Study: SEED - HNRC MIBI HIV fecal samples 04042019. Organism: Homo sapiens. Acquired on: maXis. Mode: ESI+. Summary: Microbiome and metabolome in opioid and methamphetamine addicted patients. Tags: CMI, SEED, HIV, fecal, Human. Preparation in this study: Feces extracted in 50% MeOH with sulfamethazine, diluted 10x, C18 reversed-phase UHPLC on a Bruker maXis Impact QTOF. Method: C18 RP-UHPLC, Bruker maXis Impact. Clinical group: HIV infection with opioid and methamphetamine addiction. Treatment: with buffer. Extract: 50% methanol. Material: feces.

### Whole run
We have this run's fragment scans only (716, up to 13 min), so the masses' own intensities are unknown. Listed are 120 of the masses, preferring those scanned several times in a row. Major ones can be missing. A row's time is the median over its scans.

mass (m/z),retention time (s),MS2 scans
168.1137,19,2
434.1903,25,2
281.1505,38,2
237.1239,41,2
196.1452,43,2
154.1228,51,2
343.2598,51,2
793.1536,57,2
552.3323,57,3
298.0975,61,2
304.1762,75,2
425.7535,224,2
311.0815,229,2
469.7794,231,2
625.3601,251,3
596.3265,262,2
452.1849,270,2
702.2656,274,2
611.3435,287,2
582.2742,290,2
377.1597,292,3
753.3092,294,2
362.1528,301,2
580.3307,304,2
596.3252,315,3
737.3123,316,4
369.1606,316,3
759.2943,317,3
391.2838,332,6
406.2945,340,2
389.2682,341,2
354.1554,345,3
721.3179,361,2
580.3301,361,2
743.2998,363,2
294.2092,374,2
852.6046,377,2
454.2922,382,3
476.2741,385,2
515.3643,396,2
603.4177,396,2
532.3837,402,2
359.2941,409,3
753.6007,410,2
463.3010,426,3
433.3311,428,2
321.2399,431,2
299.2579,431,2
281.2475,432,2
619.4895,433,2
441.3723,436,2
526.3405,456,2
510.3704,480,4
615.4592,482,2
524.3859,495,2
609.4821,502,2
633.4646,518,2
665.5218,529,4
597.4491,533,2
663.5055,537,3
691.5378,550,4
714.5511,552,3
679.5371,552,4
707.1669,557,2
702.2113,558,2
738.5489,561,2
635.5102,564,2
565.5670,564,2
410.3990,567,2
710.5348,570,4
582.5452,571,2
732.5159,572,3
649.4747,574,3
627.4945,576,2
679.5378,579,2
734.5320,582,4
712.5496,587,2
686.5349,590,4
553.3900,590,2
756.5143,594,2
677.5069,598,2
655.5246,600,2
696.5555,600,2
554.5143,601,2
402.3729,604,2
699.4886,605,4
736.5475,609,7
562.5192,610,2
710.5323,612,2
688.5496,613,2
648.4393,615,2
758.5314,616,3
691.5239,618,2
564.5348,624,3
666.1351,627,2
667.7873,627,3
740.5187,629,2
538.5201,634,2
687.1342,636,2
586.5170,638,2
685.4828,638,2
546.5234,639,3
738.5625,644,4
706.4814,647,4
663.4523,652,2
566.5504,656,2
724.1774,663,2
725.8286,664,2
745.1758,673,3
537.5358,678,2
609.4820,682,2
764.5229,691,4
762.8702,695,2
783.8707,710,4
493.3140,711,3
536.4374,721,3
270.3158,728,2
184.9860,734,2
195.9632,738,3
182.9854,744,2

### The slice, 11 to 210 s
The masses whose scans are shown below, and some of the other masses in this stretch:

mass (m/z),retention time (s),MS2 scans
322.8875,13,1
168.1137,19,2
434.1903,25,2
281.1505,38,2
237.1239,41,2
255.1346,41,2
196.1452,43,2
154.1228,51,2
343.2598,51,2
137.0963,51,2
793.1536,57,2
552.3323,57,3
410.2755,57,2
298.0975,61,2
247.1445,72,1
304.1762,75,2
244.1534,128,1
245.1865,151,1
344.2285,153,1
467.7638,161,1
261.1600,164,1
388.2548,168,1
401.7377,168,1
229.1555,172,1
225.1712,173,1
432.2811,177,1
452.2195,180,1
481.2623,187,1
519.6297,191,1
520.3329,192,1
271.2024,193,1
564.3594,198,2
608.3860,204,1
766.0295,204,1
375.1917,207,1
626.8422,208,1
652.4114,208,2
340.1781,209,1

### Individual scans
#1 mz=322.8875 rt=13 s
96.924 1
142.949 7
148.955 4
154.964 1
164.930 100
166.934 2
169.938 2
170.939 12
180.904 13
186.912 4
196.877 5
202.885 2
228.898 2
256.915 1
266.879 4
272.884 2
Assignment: Reads as inorganic or metal-containing ion. (p = 0.65)

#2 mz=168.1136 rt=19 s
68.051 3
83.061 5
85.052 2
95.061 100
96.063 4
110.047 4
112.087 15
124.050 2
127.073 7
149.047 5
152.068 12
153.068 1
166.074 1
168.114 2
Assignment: C8H14N3O+; most likely C8H13N3O as [M+H]+. No structure assigned. (p = 0.95).
Annotated peaks:
  83.061 C4H7N2+
  95.061 C5H7N2+
  112.087 C5H10N3+
  168.114 precursor

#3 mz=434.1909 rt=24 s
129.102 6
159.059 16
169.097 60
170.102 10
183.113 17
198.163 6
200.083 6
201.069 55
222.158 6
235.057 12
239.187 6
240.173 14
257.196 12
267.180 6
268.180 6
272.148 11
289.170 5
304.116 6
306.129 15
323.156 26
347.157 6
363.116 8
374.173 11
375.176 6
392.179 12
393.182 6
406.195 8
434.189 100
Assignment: Tentative composition C17H32N5O4S2+. This scan alone may not settle the call. (p = 0.72).
Annotated peaks:
  129.102 C6H13N2O+
  159.059 C6H11N2OS+
  169.097 C8H13N2O2+
  183.113 C9H15N2O2+
  200.083 C13H12O2+•
  239.187 C12H23N4O+
  257.196 C12H25N4O2+
  267.180 C13H23N4O2+
  268.180 C9H26N5O2S+
  272.148 C11H20N4O4+•
  289.170 C12H25N4O2S+
  304.116 C12H22N3O2S2+
  323.156 C12H27N4O2S2+
  347.157 C14H27N4O2S2+
  363.116 C13H23N4O4S2+
  392.179 C15H30N5O3S2+
  406.195 C16H32N5O3S2+
  434.189 precursor

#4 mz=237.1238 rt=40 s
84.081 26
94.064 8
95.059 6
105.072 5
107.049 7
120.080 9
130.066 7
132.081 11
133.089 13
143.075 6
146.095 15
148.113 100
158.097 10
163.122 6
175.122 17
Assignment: Tentative composition C12H17N2O3+. This scan alone may not settle the call. (p = 0.88).
Annotated peaks:
  84.081 C5H10N+
  95.059 C5H7N2+
  107.049 C7H7O+
  120.080 C8H10N+
  132.081 C9H10N+
  148.113 C10H14N+
  158.097 C11H12N+

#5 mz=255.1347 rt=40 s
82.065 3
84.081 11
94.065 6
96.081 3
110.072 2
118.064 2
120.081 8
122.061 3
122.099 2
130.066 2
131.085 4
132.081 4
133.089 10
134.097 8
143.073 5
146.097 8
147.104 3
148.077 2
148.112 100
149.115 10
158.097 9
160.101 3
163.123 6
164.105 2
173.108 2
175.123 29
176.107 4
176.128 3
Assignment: C12H19N2O4+; most likely C12H18N2O4 as [M+H]+. No structure assigned. (p = 0.90).
Annotated peaks:
  84.081 C5H10N+
  94.065 C6H8N+
  120.081 C8H10N+
  133.089 C9H11N+•
  134.097 C9H12N+
  146.097 C10H12N+
  148.112 C10H14N+
  158.097 C11H12N+
  163.123 C10H15N2+
  175.123 C11H15N2+

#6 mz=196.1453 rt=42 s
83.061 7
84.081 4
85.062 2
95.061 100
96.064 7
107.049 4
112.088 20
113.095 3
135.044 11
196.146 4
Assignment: C10H18N3O+; most likely C10H17N3O as [M+H]+. No structure assigned. (p = 0.98). Likely class: Fatty Acyls.
Annotated peaks:
  83.061 C4H7N2+
  84.081 C5H10N+
  95.061 C5H7N2+
  107.049 C7H7O+
  112.088 C5H10N3+
  196.146 precursor

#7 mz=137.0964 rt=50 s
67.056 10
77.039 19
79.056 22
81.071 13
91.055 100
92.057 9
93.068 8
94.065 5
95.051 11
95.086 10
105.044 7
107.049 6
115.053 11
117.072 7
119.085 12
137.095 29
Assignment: Precursor loses H2O to 119.085, C2H6O to 91.055. Formula candidates: C9H13O+ 0.90. Under C9H13O+: assigned ions: 119.085 C9H11+, 107.049 C7H7O+, 95.086 C7H11+, 91.055 C7H7+, 81.071 C6H9+, 77.039 C6H5+.

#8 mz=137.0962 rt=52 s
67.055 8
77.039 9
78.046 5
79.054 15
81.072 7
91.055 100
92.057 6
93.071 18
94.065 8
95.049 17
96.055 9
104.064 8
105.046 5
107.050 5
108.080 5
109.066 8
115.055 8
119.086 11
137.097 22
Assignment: The ion is C9H13O+. Another ion of the same compound would help confirm this. (p = 0.95).
Annotated peaks:
  77.039 C6H5+
  79.054 C6H7+
  91.055 C7H7+
  95.049 C6H7O+
  107.050 C7H7O+
  119.086 C9H11+
  137.097 precursor

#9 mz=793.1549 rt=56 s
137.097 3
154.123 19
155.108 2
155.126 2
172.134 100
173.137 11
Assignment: Fragments with one fitting formula: 172.134 C9H18NO2+, 154.123 C9H16NO+.

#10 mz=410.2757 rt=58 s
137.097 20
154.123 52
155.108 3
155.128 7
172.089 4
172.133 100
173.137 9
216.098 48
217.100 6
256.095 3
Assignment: Fragments with one fitting formula: 172.133 C9H18NO2+, 154.123 C9H16NO+, 137.097 C9H13O+. Formula candidates: C19H40NO8+ 0.17.

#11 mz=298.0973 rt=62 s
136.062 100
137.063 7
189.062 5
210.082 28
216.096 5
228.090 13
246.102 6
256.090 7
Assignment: C11H16N5O3S+; most likely C11H15N5O3S as [M+H]+. No structure assigned. (p = 0.71).
Chance of each structure for C11H15N5O3S [M+H]+:
  5'-methylthioadenosine, CSCC1OC(n2cnc3c(N)ncnc32)C(O)C1O (0.47)
  other (0.53)
Annotated peaks:
  136.062 C5H6N5+
  210.082 C10H14N2OS+•
  228.090 C8H14N5OS+

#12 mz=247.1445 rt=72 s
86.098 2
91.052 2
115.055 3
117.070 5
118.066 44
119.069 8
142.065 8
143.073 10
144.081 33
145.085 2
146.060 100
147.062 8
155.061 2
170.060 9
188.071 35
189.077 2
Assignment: The ion is C14H19N2O2+. (p = 1.00). Likely class: Carboxylic acids and derivatives.
Annotated peaks:
  117.070 C9H9+
  118.066 C8H8N+
  142.065 C10H8N+
  143.073 C10H9N+•
  144.081 C10H10N+
  146.060 C9H8NO+
  170.060 C11H8NO+
  188.071 C11H10NO2+

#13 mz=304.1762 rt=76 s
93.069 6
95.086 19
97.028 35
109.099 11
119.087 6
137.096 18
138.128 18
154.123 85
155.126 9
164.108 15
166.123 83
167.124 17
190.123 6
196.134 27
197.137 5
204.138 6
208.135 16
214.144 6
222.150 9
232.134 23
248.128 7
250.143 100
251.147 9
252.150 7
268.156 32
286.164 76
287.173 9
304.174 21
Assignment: C14H26NO6+; most likely C14H25NO6 as [M+H]+. No structure assigned. (p = 0.97).
Chance of each structure for C14H25NO6 [M+H]+:
  O=C(O)CC1(CNCC2(O)OCC(O)C2O)CCCCC1 (in silico) (0.14)
  CC(C)CC1CC(=O)N(CC2(O)OCC(O)C(O)C2O)C1 (0.03)
  other (0.83)
Annotated peaks:
  93.069 C7H9+
  95.086 C7H11+
  97.028 C5H5O2+
  137.096 C9H13O+
  138.128 C9H16N+
  154.123 C9H16NO+
  166.123 C10H16NO+
  190.123 C12H16NO+
  196.134 C11H18NO2+
  204.138 C13H18NO+
  214.144 C11H20NO3+
  222.150 C13H20NO2+
  232.134 C14H18NO2+
  250.143 C14H20NO3+
  286.164 C14H24NO5+
  304.174 precursor

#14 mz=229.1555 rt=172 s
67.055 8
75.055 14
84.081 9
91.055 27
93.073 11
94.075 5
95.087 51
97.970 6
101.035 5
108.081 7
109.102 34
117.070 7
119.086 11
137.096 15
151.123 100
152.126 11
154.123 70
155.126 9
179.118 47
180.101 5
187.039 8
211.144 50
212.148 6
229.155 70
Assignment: C11H21N2O3+; most likely C11H20N2O3 as [M+H]+. No structure assigned. (p = 0.96).
Annotated peaks:
  67.055 C5H7+
  75.055 C2H7N2O+
  84.081 C5H10N+
  91.055 C7H7+
  101.035 C3H5N2O2+
  108.081 C7H10N+
  109.102 C8H13+
  117.070 C9H9+
  119.086 C9H11+
  137.096 C9H13O+
  151.123 C9H15N2+
  154.123 C9H16NO+
  179.118 C10H15N2O+
  211.144 C11H19N2O2+
  229.155 precursor

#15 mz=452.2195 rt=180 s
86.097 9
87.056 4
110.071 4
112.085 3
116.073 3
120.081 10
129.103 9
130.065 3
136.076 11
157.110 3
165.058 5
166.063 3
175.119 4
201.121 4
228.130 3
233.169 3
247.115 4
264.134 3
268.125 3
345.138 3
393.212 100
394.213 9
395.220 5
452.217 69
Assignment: Fragments with one fitting formula: 136.076 C8H10NO+, 120.081 C8H10N+, 86.097 C5H12N+.

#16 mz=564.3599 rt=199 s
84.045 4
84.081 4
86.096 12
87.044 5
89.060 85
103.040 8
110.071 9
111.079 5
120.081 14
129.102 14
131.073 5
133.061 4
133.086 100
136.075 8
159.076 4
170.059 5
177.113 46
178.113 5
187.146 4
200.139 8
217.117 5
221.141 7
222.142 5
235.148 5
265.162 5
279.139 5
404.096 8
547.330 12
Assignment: [M+NH4]+ of C24H50O13, probably dodecaethylene glycol, OCCOCCOCCOCCOCCOCCOCCOCCOCCOCCOCCOCCO. (p = 0.79). Likely class: Organooxygen compounds.
Chance of each structure for C24H50O13 [M+NH4]+:
  dodecaethylene glycol, OCCOCCOCCOCCOCCOCCOCCOCCOCCOCCOCCOCCO (0.79)
  other (0.21)
Annotated peaks:
  87.044 C4H7O2+
  89.060 C4H9O2+ (*CCOCCO)
  133.086 C6H13O3+ (*CCOCCOCCO)
  177.113 C8H17O4+ (*CCOCCOCCOCCO)
  235.148 C18H19+
  279.139 C19H19O2+
  547.330 C24H51O13+

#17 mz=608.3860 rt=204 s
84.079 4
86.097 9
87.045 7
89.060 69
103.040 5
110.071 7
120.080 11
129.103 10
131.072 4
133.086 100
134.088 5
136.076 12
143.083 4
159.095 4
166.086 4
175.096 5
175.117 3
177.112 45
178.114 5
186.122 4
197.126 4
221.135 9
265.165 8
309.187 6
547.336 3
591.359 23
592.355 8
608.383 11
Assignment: The ion is C26H58NO14+. (p = 0.97). Likely class: Organooxygen compounds.
Annotated peaks:
  89.060 C4H9O2+
  133.086 C6H13O3+
  175.096 C8H15O4+
  177.112 C8H17O4+
  265.165 C12H25O6+
  591.359 C26H55O14+
  592.355 C25H54NO14+
  608.383 precursor

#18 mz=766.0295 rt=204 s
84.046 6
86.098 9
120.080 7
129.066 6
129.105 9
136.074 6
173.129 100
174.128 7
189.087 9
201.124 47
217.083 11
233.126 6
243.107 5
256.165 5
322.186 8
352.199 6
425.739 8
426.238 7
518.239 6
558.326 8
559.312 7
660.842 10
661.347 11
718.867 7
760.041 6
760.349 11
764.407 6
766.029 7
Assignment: Fragments with one fitting formula: 174.128 C12H16N+, 120.080 C8H10N+.

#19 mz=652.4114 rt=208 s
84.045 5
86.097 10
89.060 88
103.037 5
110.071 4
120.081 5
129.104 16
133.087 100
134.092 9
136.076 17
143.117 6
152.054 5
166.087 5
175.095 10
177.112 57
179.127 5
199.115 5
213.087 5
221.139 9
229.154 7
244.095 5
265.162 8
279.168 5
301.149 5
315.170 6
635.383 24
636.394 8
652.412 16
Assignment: [M+NH4]+ of C28H58O15, probably HO-PEG14-OH, OCCOCCOCCOCCOCCOCCOCCOCCOCCOCCOCCOCCOCCOCCO. (p = 0.81). Likely class: Organooxygen compounds.
Chance of each structure for C28H58O15 [M+NH4]+:
  HO-PEG14-OH, OCCOCCOCCOCCOCCOCCOCCOCCOCCOCCOCCOCCOCCOCCO (0.81)
  other (0.19)
Annotated peaks:
  89.060 C4H9O2+ (*CCOCCO)
  166.087 C9H12NO2+
  177.112 C8H17O4+ (*CCOCCOCCOCCO)
  179.127 C8H19O4+ (*CCOCCOCCOCCO)
  221.139 C10H21O5+ (*CCOCCOCCOCCOCCO)
  301.149 C11H25O9+
  635.383 C28H59O15+
  652.412 precursor

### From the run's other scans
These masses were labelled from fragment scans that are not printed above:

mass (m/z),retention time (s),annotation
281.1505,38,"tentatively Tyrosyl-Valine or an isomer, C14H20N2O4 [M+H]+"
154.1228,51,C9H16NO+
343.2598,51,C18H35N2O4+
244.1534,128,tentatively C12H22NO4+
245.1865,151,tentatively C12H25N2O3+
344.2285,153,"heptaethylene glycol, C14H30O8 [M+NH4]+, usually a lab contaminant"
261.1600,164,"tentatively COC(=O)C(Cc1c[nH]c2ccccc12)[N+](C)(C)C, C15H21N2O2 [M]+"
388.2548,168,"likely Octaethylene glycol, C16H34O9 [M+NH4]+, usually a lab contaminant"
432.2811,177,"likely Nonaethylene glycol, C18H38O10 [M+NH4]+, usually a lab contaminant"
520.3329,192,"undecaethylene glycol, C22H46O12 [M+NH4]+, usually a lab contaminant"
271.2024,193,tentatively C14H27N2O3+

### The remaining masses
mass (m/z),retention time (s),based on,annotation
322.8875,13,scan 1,probably an inorganic or metal-containing ion
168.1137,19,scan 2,probably C8H13N3O [M+H]+
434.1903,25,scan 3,tentatively C17H32N5O4S2+
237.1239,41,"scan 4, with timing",probably [M+H-H2O]+ of the molecule that gives 255.1346 (C12H18N2O4)
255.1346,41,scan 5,probably C12H18N2O4 [M+H]+
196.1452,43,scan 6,probably C10H17N3O [M+H]+
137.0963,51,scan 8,probably C9H13O+
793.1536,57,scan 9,unlabelled
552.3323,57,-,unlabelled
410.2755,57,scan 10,unlabelled
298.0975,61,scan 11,probably C11H15N5O3S [M+H]+
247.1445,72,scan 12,C14H19N2O2+
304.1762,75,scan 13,probably C14H25NO6 [M+H]+
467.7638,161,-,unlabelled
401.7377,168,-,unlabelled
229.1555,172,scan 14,probably C11H20N2O3 [M+H]+
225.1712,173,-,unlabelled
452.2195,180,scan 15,unlabelled
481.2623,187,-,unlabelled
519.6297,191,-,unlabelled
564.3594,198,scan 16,"likely dodecaethylene glycol, C24H50O13 [M+NH4]+, usually a lab contaminant"
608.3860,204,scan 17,"C26H58NO14+, in a PEG-type series, so probably a contaminant"
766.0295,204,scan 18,unlabelled
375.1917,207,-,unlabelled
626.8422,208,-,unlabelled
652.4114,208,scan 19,"likely HO-PEG14-OH, C28H58O15 [M+NH4]+, usually a lab contaminant"
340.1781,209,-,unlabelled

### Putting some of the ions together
- At 41 s, 2 masses probably come from one molecule, C12H18N2O4: 255.1346 [M+H]+ and 237.1239 [M+H-H2O]+.